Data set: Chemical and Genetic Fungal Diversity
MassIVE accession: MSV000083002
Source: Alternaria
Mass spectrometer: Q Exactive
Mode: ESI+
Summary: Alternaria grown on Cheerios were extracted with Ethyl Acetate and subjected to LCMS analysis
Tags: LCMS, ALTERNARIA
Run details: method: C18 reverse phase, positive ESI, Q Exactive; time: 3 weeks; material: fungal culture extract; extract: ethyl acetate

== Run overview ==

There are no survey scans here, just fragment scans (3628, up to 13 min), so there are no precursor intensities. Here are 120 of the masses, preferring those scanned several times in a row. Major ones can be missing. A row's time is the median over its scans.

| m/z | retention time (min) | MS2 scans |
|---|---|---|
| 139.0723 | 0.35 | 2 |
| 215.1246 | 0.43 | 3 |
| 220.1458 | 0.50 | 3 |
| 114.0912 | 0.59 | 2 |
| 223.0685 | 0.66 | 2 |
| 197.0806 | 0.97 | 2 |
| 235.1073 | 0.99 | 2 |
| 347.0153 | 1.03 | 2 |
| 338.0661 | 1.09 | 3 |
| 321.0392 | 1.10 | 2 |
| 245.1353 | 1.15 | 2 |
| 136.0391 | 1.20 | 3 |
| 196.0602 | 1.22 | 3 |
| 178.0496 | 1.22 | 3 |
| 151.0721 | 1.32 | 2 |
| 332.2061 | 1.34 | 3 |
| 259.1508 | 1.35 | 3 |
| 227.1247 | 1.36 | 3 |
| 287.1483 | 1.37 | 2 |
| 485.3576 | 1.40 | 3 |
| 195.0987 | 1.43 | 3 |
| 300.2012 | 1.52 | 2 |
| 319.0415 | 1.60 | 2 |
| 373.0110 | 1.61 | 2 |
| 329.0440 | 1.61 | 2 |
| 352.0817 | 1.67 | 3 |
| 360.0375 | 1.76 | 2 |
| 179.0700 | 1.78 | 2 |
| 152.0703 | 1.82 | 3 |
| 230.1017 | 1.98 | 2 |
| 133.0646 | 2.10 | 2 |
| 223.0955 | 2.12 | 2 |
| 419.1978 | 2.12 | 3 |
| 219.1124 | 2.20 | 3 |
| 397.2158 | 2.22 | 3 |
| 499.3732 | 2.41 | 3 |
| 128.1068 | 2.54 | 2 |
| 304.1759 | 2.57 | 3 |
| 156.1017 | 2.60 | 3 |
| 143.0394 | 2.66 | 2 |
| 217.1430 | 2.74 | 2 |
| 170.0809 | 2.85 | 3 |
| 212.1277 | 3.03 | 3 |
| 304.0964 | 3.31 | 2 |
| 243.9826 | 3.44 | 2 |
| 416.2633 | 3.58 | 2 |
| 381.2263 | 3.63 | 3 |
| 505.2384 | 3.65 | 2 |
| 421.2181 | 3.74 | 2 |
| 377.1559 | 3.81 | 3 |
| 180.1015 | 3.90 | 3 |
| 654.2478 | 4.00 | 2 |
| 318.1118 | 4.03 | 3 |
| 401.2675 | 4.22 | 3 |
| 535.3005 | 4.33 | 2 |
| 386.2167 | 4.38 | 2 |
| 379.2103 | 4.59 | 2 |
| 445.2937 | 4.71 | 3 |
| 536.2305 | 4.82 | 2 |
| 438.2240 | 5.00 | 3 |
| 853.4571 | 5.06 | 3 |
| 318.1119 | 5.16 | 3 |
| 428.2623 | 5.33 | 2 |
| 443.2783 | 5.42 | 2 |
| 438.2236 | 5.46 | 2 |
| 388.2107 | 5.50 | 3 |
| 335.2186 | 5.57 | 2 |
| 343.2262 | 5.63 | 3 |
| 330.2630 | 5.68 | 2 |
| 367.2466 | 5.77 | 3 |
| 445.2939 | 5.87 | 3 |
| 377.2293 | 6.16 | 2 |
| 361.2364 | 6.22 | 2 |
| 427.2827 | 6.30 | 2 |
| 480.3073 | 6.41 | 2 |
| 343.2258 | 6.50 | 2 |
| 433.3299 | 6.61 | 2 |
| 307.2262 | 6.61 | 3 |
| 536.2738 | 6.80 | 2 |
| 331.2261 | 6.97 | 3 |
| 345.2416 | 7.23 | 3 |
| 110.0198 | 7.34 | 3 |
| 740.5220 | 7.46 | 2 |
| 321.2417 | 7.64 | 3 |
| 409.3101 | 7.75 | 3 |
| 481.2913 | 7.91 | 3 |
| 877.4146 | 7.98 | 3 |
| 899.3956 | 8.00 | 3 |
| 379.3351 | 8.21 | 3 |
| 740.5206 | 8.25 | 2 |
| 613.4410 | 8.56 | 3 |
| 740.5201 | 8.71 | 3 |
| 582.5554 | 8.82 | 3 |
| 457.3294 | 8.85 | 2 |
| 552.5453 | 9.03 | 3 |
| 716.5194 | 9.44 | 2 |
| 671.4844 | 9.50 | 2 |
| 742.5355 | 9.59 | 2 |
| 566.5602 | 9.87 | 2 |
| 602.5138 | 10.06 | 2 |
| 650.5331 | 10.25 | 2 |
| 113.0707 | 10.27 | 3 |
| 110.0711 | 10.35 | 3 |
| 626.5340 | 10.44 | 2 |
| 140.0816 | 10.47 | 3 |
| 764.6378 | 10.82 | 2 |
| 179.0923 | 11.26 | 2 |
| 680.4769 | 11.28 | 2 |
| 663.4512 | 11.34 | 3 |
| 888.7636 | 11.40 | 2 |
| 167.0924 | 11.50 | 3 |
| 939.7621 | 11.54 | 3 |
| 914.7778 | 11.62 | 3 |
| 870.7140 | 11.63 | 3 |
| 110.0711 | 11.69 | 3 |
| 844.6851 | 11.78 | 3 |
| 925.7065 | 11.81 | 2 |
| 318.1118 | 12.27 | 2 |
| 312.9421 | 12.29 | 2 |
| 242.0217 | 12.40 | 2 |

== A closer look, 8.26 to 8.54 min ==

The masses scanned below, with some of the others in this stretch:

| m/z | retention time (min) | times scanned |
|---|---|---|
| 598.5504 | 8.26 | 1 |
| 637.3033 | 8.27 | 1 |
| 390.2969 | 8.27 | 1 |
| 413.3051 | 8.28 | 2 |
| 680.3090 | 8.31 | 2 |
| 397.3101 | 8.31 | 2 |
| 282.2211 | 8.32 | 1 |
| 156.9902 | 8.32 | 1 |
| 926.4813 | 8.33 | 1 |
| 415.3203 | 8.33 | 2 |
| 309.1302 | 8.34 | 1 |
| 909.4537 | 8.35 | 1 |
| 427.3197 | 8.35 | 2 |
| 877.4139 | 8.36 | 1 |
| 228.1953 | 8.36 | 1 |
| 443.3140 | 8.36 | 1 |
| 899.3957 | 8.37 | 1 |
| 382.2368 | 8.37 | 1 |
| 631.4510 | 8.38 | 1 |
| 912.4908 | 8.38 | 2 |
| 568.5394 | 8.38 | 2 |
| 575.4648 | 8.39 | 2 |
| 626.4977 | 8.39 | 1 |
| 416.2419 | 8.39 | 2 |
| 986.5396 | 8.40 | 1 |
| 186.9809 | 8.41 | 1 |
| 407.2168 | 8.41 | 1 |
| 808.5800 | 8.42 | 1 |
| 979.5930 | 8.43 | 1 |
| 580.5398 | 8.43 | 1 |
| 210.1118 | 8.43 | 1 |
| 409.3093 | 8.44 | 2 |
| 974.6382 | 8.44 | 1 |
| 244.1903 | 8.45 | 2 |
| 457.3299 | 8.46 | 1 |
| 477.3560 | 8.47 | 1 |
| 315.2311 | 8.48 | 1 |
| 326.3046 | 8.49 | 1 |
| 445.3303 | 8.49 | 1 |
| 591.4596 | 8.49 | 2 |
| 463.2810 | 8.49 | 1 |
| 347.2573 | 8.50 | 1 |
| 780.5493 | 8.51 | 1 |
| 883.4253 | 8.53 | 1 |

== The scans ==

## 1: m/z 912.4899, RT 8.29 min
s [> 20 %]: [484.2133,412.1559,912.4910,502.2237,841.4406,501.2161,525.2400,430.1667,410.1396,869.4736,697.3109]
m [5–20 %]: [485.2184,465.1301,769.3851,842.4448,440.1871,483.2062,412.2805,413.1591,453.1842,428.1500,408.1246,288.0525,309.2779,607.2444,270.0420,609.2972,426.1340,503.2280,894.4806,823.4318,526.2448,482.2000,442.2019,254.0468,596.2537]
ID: Unassigned.

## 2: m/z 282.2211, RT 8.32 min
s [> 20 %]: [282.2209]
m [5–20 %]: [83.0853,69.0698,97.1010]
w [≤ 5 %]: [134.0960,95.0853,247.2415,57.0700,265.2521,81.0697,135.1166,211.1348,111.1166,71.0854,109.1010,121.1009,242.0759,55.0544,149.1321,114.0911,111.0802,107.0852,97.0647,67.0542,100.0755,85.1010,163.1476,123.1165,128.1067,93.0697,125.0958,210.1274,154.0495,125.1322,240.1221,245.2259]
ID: Tentative composition C20H28N+.
Assigned peaks: 55.0544 C4H7+ | 57.0700 C4H9+ | 67.0542 C5H7+ | 69.0698 C5H9+ | 71.0854 C5H11+ | 81.0697 C6H9+ | 83.0853 C6H11+ (C14H17N lost) | 85.1010 C6H13+ (C14H15N lost) | 93.0697 C7H9+ (C13H19N lost) | 95.0853 C7H11+ (C13H17N lost) | 97.1010 C7H13+ (C13H15N lost) | 107.0852 C8H11+ (C12H17N lost) | 109.1010 C8H13+ (C12H15N lost) | 111.1166 C8H15+ (C12H13N lost) | 123.1165 C9H15+ (C11H13N lost) | 125.1322 C9H17+ (C11H11N lost) | 134.0960 C9H12N+ (C11H16 lost) | 135.1166 C10H15+ (C10H13N lost) | 149.1321 C11H17+ (C9H11N lost) | 163.1476 C12H19+ (C8H9N lost) | 210.1274 C15H16N+ (C5H12 lost) | 211.1348 C15H17N+• | 282.2209 C20H28N+ precursor

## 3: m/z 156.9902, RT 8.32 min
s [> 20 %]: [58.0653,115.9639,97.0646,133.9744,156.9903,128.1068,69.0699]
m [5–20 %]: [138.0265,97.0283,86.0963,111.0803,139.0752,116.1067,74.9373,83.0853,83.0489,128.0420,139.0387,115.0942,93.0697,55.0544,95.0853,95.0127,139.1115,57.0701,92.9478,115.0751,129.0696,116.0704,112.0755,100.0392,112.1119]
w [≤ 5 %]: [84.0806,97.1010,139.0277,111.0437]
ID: Unknown.

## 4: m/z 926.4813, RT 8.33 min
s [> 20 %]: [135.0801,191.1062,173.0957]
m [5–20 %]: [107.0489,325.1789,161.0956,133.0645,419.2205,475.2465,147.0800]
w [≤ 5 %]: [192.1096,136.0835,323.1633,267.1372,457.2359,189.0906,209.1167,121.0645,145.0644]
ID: [M+NH4]+ of C57H64O10; best candidate, uncertain: CC(C)(c1ccc(OCC(O)COc2ccc(C(C)(C)c3ccc(OCC4CO4)cc3)cc2)cc1)c1ccc(OCC(O)COc2ccc(C(C)(C)c3ccc(OCC4CO4)cc3)cc2)cc1.
Structure candidates for C57H64O10 [M+NH4]+, most likely first: CC(C)(c1ccc(OCC(O)COc2ccc(C(C)(C)c3ccc(OCC4CO4)cc3)cc2)cc1)c1ccc(OCC(O)COc2ccc(C(C)(C)c3ccc(OCC4CO4)cc3)cc2)cc1: 0.65 | not listed: 0.35
Assigned peaks: 107.0489 C7H7O+ | 133.0645 C9H9O+ | 135.0801 C9H11O+ | 147.0800 C10H11O+ | 161.0956 C11H13O+ | 173.0957 C12H13O+ | 191.1062 C12H15O2+ | 325.1789 C21H25O3+ | 419.2205 C27H31O4+ | 475.2465 C30H35O5+

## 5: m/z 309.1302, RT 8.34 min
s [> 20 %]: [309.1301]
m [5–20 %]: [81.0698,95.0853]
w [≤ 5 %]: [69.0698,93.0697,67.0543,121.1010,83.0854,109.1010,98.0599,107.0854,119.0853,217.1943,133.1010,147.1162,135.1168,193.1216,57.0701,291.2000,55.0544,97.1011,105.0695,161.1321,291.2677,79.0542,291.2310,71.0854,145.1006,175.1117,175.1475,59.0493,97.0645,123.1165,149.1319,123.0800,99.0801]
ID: C14H22NaO6+; most likely C14H22O6 as [M+Na]+. No structure assigned.
Assigned peaks: 55.0544 C4H7+ | 57.0701 C4H9+ | 59.0493 C3H7O+ | 67.0543 C5H7+ | 69.0698 C5H9+ | 71.0854 C5H11+ | 79.0542 C6H7+ | 81.0698 C6H9+ | 83.0854 C6H11+ | 93.0697 C7H9+ | 95.0853 C7H11+ | 97.0645 C6H9O+ | 97.1011 C7H13+ | 99.0801 C6H11O+ | 105.0695 C8H9+ | 107.0854 C8H11+ | 109.1010 C8H13+ | 119.0853 C9H11+ (C5H11NaO6 lost) | 123.0800 C8H11O+ (C6H11NaO5 lost) | 123.1165 C9H15+ (C5H7NaO6 lost) | 133.1010 C10H13+ (C4H9NaO6 lost) | 135.1168 C10H15+ (C4H7NaO6 lost) | 145.1006 C11H13+ | 147.1162 C11H15+ (C3H7NaO6 lost) | 149.1319 C11H17+ (C3H5NaO6 lost) | 161.1321 C12H17+ (C2H5NaO6 lost) | 175.1117 C12H15O+ | 193.1216 C12H17O2+ (C2H5NaO4 lost) | 309.1301 C14H22NaO6+ precursor

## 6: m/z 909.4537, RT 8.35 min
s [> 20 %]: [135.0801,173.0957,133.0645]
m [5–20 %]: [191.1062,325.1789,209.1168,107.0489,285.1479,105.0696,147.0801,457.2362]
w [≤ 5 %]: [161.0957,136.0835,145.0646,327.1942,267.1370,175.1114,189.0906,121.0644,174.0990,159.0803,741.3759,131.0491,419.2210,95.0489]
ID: Appears at about the same time as scan 4, and together they fit one molecule, C57H64O10, as [M+NH4]+ there and [M+H]+ here. [M+H]+ of C57H64O10; best candidate, uncertain: CC(C)(c1ccc(OCC(O)COc2ccc(C(C)(C)c3ccc(OCC4CO4)cc3)cc2)cc1)c1ccc(OCC(O)COc2ccc(C(C)(C)c3ccc(OCC4CO4)cc3)cc2)cc1.
Structure candidates for C57H64O10 [M+H]+, most likely first: CC(C)(c1ccc(OCC(O)COc2ccc(C(C)(C)c3ccc(OCC4CO4)cc3)cc2)cc1)c1ccc(OCC(O)COc2ccc(C(C)(C)c3ccc(OCC4CO4)cc3)cc2)cc1: 0.56 | not listed: 0.44
Assigned peaks: 105.0696 C8H9+ | 107.0489 C7H7O+ | 133.0645 C9H9O+ | 135.0801 C9H11O+ | 147.0801 C10H11O+ | 161.0957 C11H13O+ | 173.0957 C12H13O+ | 191.1062 C12H15O2+ | 209.1168 C12H17O3+ | 285.1479 C18H21O3+ | 325.1789 C21H25O3+ | 457.2362 C30H33O4+

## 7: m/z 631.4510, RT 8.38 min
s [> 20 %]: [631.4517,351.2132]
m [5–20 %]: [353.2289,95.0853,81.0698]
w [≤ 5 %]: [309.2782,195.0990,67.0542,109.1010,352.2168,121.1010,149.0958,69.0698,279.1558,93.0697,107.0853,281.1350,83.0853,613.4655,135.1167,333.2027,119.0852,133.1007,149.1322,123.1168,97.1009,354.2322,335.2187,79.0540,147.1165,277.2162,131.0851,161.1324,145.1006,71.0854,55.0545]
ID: Tentative composition C36H64NaO7+. A better scan would help confirm this.
Assigned peaks: 55.0545 C4H7+ | 67.0542 C5H7+ | 69.0698 C5H9+ | 71.0854 C5H11+ | 79.0540 C6H7+ | 81.0698 C6H9+ | 83.0853 C6H11+ | 93.0697 C7H9+ | 95.0853 C7H11+ | 97.1009 C7H13+ | 107.0853 C8H11+ | 109.1010 C8H13+ | 119.0852 C9H11+ | 123.1168 C9H15+ | 131.0851 C10H11+ | 133.1007 C10H13+ | 135.1167 C10H15+ | 145.1006 C11H13+ | 147.1165 C11H15+ | 149.0958 C10H13O+ | 149.1322 C11H17+ | 161.1324 C12H17+ | 195.0990 C9H16NaO3+ | 277.2162 C18H29O2+ | 279.1558 C14H24NaO4+ | 281.1350 C13H22NaO5+ | 309.2782 C20H37O2+ | 333.2027 C18H30NaO4+ | 335.2187 C18H32NaO4+ | 351.2132 C18H32NaO5+ | 353.2289 C18H34NaO5+ | 631.4517 C36H64NaO7+ precursor

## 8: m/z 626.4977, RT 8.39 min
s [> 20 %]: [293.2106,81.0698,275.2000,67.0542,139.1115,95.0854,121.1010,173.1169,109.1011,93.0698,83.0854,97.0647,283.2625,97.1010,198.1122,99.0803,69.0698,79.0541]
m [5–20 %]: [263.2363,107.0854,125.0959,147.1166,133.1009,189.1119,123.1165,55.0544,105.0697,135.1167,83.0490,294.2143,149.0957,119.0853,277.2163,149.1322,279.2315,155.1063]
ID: Tentative composition C36H68NO7+. This ion alone may not settle the call.
Assigned peaks: 55.0544 C4H7+ | 67.0542 C5H7+ | 69.0698 C5H9+ | 79.0541 C6H7+ | 81.0698 C6H9+ | 83.0490 C5H7O+ | 83.0854 C6H11+ | 93.0698 C7H9+ | 95.0854 C7H11+ | 97.0647 C6H9O+ | 97.1010 C7H13+ | 99.0803 C6H11O+ | 105.0697 C8H9+ | 107.0854 C8H11+ | 109.1011 C8H13+ | 119.0853 C9H11+ | 123.1165 C9H15+ | 125.0959 C8H13O+ | 133.1009 C10H13+ | 135.1167 C10H15+ | 139.1115 C9H15O+ | 147.1166 C11H15+ | 149.0957 C10H13O+ | 149.1322 C11H17+ | 155.1063 C9H15O2+ | 173.1169 C9H17O3+ | 189.1119 C9H17O4+ | 198.1122 C10H16NO3+ | 263.2363 C18H31O+ | 275.2000 C18H27O2+ | 277.2163 C18H29O2+ | 279.2315 C18H31O2+ | 283.2625 C18H35O2+ | 293.2106 C18H29O3+

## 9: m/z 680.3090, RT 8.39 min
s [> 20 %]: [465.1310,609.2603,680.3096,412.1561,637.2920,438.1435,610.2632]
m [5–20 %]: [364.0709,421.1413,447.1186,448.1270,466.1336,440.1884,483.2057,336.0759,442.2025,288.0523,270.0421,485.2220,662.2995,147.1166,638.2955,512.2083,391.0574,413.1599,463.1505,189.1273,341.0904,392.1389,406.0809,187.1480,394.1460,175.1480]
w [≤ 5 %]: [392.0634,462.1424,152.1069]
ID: By mass alone: 147.1166 C11H15+.

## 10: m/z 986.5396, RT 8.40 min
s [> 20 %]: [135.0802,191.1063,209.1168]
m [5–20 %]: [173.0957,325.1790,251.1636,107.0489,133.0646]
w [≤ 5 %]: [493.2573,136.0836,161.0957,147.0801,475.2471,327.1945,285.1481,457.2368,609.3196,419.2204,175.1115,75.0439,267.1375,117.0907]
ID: C60H76NO11+; most likely C60H72O11 as [M+NH4]+. No structure assigned.
Structure candidates for C60H72O11 [M+NH4]+, most likely first: CC(C)OCC(O)COc1ccc(C(C)(C)c2ccc(OCC(O)COc3ccc(C(C)(C)c4ccc(OCC(O)COc5ccc(C(C)(C)c6ccc(OCC7CO7)cc6)cc5)cc4)cc3)cc2)cc1 (in silico): 0.13 | not listed: 0.87
Assigned peaks: 107.0489 C7H7O+ | 133.0646 C9H9O+ | 135.0802 C9H11O+ | 173.0957 C12H13O+ | 191.1063 C12H15O2+ | 209.1168 C12H17O3+ | 251.1636 C15H23O3+ | 325.1790 C21H25O3+ | 493.2573 C30H37O6+

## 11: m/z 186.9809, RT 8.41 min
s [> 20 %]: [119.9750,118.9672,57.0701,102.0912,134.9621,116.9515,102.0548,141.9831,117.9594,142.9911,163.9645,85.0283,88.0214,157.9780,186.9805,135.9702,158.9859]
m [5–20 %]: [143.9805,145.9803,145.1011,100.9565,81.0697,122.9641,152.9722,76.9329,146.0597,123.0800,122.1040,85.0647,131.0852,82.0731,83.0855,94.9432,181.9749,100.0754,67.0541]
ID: Precursor loses CO to 158.9859, CO2 to 142.9911, CH2O2 + H2O to 122.9641.

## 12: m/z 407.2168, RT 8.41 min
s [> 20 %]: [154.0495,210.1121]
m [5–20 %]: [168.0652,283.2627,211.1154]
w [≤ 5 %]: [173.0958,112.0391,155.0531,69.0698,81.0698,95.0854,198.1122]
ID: Tentative formulas, best first: C21H31N2O6+ 0.55. If C21H31N2O6+: fragment formulas: 210.1121 C11H16NO3+, 173.0958 C12H13O+, 168.0652 C8H10NO3+, 154.0495 C7H8NO3+, 112.0391 C5H6NO2+.

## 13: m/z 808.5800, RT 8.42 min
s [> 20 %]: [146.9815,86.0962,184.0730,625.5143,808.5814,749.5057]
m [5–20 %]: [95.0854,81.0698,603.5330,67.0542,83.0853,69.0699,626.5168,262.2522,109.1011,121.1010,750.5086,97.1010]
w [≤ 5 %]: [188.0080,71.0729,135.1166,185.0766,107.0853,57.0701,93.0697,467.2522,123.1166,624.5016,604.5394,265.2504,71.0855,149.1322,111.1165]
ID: Tentative composition C44H84NNaO8P+.
Assigned peaks: 67.0542 C5H7+ | 69.0699 C5H9+ | 81.0698 C6H9+ | 83.0853 C6H11+ | 86.0962 C5H12N+ | 95.0854 C7H11+ | 97.1010 C7H13+ | 109.1011 C8H13+ | 135.1166 C10H15+ | 146.9815 C2H5NaO4P+ | 188.0080 C4H8NNaO4P+ | 262.2522 C18H32N+ | 749.5057 C41H75NaO8P+ (C3H9N lost) | 808.5814 C44H84NNaO8P+ precursor

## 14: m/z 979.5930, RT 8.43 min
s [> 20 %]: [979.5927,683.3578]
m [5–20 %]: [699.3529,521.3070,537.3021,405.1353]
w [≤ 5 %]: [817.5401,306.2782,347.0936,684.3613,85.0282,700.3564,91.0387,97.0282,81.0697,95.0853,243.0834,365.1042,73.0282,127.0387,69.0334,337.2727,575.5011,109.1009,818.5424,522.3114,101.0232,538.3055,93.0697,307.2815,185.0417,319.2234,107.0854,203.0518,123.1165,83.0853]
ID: Precursor loses C6H10O5 to 817.5401. By mass alone: 127.0387 C6H7O3+, 109.1009 C8H13+, 97.0282 C5H5O2+, 95.0853 C7H11+, 91.0387 C3H7O3+, 85.0282 C4H5O2+, 81.0697 C6H9+, 73.0282 C3H5O2+, 69.0334 C4H5O+.

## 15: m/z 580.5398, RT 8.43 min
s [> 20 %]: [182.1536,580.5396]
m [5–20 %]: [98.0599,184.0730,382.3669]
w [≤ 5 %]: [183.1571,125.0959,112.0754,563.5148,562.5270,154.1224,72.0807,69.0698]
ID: Tentative formulas, best first: C35H70N3O3+ 0.86. The first would be C35H69N3O3 as [M+H]+. If C35H70N3O3+: fragment formulas: 382.3669 C24H48NO2+, 182.1536 C11H20NO+, 98.0599 C5H8NO+.

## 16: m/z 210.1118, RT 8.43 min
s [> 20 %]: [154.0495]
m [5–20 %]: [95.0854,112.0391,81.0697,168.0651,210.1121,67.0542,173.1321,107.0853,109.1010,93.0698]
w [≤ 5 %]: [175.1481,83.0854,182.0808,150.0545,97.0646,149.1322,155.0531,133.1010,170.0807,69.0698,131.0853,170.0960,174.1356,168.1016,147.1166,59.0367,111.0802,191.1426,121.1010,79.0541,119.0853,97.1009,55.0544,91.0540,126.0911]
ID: C11H16NO3+; most likely C11H15NO3 as [M+H]+. No structure assigned.
Assigned peaks: 67.0542 C5H7+ (C6H9NO3 lost) | 81.0697 C6H9+ (C5H7NO3 lost) | 83.0854 C6H11+ (C5H5NO3 lost) | 93.0698 C7H9+ (C4H7NO3 lost) | 95.0854 C7H11+ (C4H5NO3 lost) | 97.0646 C6H9O+ (C5H7NO2 lost) | 107.0853 C8H11+ (C3H5NO3 lost) | 109.1010 C8H13+ (C3H3NO3 lost) | 112.0391 C5H6NO2+ (C6H10O lost) | 150.0545 C8H8NO2+ (C3H8O lost) | 154.0495 C7H8NO3+ (C4H8 lost) | 168.0651 C8H10NO3+ (C3H6 lost) | 182.0808 C9H12NO3+ (C2H4 lost) | 210.1121 C11H16NO3+ precursor

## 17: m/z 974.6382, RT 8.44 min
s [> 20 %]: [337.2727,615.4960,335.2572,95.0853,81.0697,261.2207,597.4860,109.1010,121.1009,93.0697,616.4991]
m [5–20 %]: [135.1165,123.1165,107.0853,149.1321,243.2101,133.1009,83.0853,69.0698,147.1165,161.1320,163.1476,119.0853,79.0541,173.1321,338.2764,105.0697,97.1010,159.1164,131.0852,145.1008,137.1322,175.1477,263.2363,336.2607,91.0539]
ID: By mass alone: 173.1321 C13H17+, 163.1476 C12H19+, 161.1320 C12H17+, 159.1164 C12H15+, 149.1321 C11H17+, 147.1165 C11H15+, 145.1008 C11H13+, 137.1322 C10H17+, 135.1165 C10H15+, 133.1009 C10H13+, 131.0852 C10H11+, 123.1165 C9H15+, 119.0853 C9H11+, 109.1010 C8H13+, 107.0853 C8H11+, 105.0697 C8H9+, 97.1010 C7H13+, 95.0853 C7H11+, 93.0697 C7H9+, 91.0539 C7H7+, 83.0853 C6H11+, 81.0697 C6H9+, 79.0541 C6H7+, 69.0698 C5H9+.

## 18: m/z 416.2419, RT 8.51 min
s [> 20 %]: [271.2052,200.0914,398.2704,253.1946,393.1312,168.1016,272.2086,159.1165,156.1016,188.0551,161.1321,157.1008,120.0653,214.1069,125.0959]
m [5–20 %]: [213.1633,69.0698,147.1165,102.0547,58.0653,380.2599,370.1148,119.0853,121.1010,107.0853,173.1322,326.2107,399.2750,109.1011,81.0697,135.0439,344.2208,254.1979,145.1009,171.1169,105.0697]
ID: C24H34NO5+; most likely C24H33NO5 as [M+H]+. No structure assigned. A better scan would help confirm this.
Assigned peaks: 58.0653 C3H8N+ | 69.0698 C5H9+ | 81.0697 C6H9+ | 102.0547 C4H8NO2+ | 105.0697 C8H9+ | 107.0853 C8H11+ | 109.1011 C8H13+ | 119.0853 C9H11+ | 120.0653 C4H10NO3+ | 125.0959 C8H13O+ | 135.0439 C8H7O2+ | 145.1009 C11H13+ | 147.1165 C11H15+ | 156.1016 C8H14NO2+ | 157.1008 C12H13+ | 159.1165 C12H15+ | 161.1321 C12H17+ | 168.1016 C9H14NO2+ | 171.1169 C13H15+ | 173.1322 C13H17+ | 188.0551 C7H10NO5+ | 200.0914 C9H14NO4+ | 213.1633 C16H21+ | 214.1069 C10H16NO4+ | 253.1946 C19H25+ (C5H9NO5 lost) | 271.2052 C19H27O+ (C5H7NO4 lost) | 326.2107 C21H28NO2+ (C3H6O3 lost) | 344.2208 C21H30NO3+ (C3H4O2 lost)

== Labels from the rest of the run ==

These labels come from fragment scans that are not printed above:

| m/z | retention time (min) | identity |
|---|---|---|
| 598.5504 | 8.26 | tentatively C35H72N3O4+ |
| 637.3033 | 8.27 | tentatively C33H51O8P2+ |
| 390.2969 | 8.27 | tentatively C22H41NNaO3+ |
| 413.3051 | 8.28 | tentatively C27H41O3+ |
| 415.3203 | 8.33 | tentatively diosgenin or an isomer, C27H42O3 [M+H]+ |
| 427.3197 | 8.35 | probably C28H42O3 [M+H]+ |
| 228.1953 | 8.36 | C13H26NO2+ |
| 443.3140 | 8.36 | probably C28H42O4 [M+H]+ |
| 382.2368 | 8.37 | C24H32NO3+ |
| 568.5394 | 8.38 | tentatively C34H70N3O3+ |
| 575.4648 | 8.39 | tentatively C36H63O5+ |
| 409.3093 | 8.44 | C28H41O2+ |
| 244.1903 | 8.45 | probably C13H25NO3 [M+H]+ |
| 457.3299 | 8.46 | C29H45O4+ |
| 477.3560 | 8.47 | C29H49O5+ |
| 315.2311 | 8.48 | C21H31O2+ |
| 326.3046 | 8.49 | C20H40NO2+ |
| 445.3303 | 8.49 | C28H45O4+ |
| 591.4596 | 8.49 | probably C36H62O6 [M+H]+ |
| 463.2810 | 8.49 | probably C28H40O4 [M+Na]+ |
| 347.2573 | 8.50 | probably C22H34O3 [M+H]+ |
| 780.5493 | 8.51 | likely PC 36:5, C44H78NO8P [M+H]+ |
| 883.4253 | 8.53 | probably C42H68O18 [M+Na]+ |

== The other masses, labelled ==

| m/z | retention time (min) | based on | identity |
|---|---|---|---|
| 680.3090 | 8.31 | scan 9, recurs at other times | not assigned (perhaps background, or a peak's tail) |
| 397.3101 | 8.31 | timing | probably [M+H-H2O]+ of the molecule that gives 415.3203 (tentatively diosgenin or an isomer) |
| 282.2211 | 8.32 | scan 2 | tentatively C20H28N+ |
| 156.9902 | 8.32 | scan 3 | not assigned |
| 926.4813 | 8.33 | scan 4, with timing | probably [M+NH4]+ of the molecule that gives 909.4537 (C57H64O10), usually a lab contaminant |
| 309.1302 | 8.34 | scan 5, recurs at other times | probably C14H22O6 [M+Na]+ (perhaps background, or a peak's tail) |
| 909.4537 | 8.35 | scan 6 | tentatively CC(C)(c1ccc(OCC(O)COc2ccc(C(C)(C)c3ccc(OCC4CO4)cc3)cc2)cc1)c1ccc(OCC(O)COc2ccc(C(C)(C)c3ccc(OCC4CO4)cc3)cc2)cc1, C57H64O10 [M+H]+, usually a lab contaminant |
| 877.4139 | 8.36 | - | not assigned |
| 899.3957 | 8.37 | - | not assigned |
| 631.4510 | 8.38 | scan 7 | tentatively C36H64NaO7+ |
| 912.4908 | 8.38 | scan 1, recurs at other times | not assigned (perhaps background, or a peak's tail) |
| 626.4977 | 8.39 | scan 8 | tentatively C36H68NO7+ |
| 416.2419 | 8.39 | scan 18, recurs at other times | probably C24H33NO5 [M+H]+ (perhaps background, or a peak's tail) |
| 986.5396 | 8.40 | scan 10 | probably C60H72O11 [M+NH4]+ |
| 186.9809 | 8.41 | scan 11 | not assigned |
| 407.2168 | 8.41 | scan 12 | not assigned |
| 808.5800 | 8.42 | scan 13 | tentatively C44H84NNaO8P+ |
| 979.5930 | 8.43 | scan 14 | not assigned |
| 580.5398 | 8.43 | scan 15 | not assigned |
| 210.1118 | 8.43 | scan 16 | probably C11H15NO3 [M+H]+ |
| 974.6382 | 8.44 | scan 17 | not assigned |

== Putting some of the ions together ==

- At 8.33 min, 2 masses probably come from one molecule, tentatively diosgenin or an isomer (C27H42O3): 415.3203 [M+H]+ and 397.3101 [M+H-H2O]+.
- At 8.35 min, 2 masses probably come from one molecule, tentatively CC(C)(c1ccc(OCC(O)COc2ccc(C(C)(C)c3ccc(OCC4CO4)cc3)cc2)cc1)c1ccc(OCC(O)COc2ccc(C(C)(C)c3ccc(OCC4CO4)cc3)cc2)cc1 (C57H64O10), usually a lab contaminant: 909.4537 [M+H]+ and 926.4813 [M+NH4]+.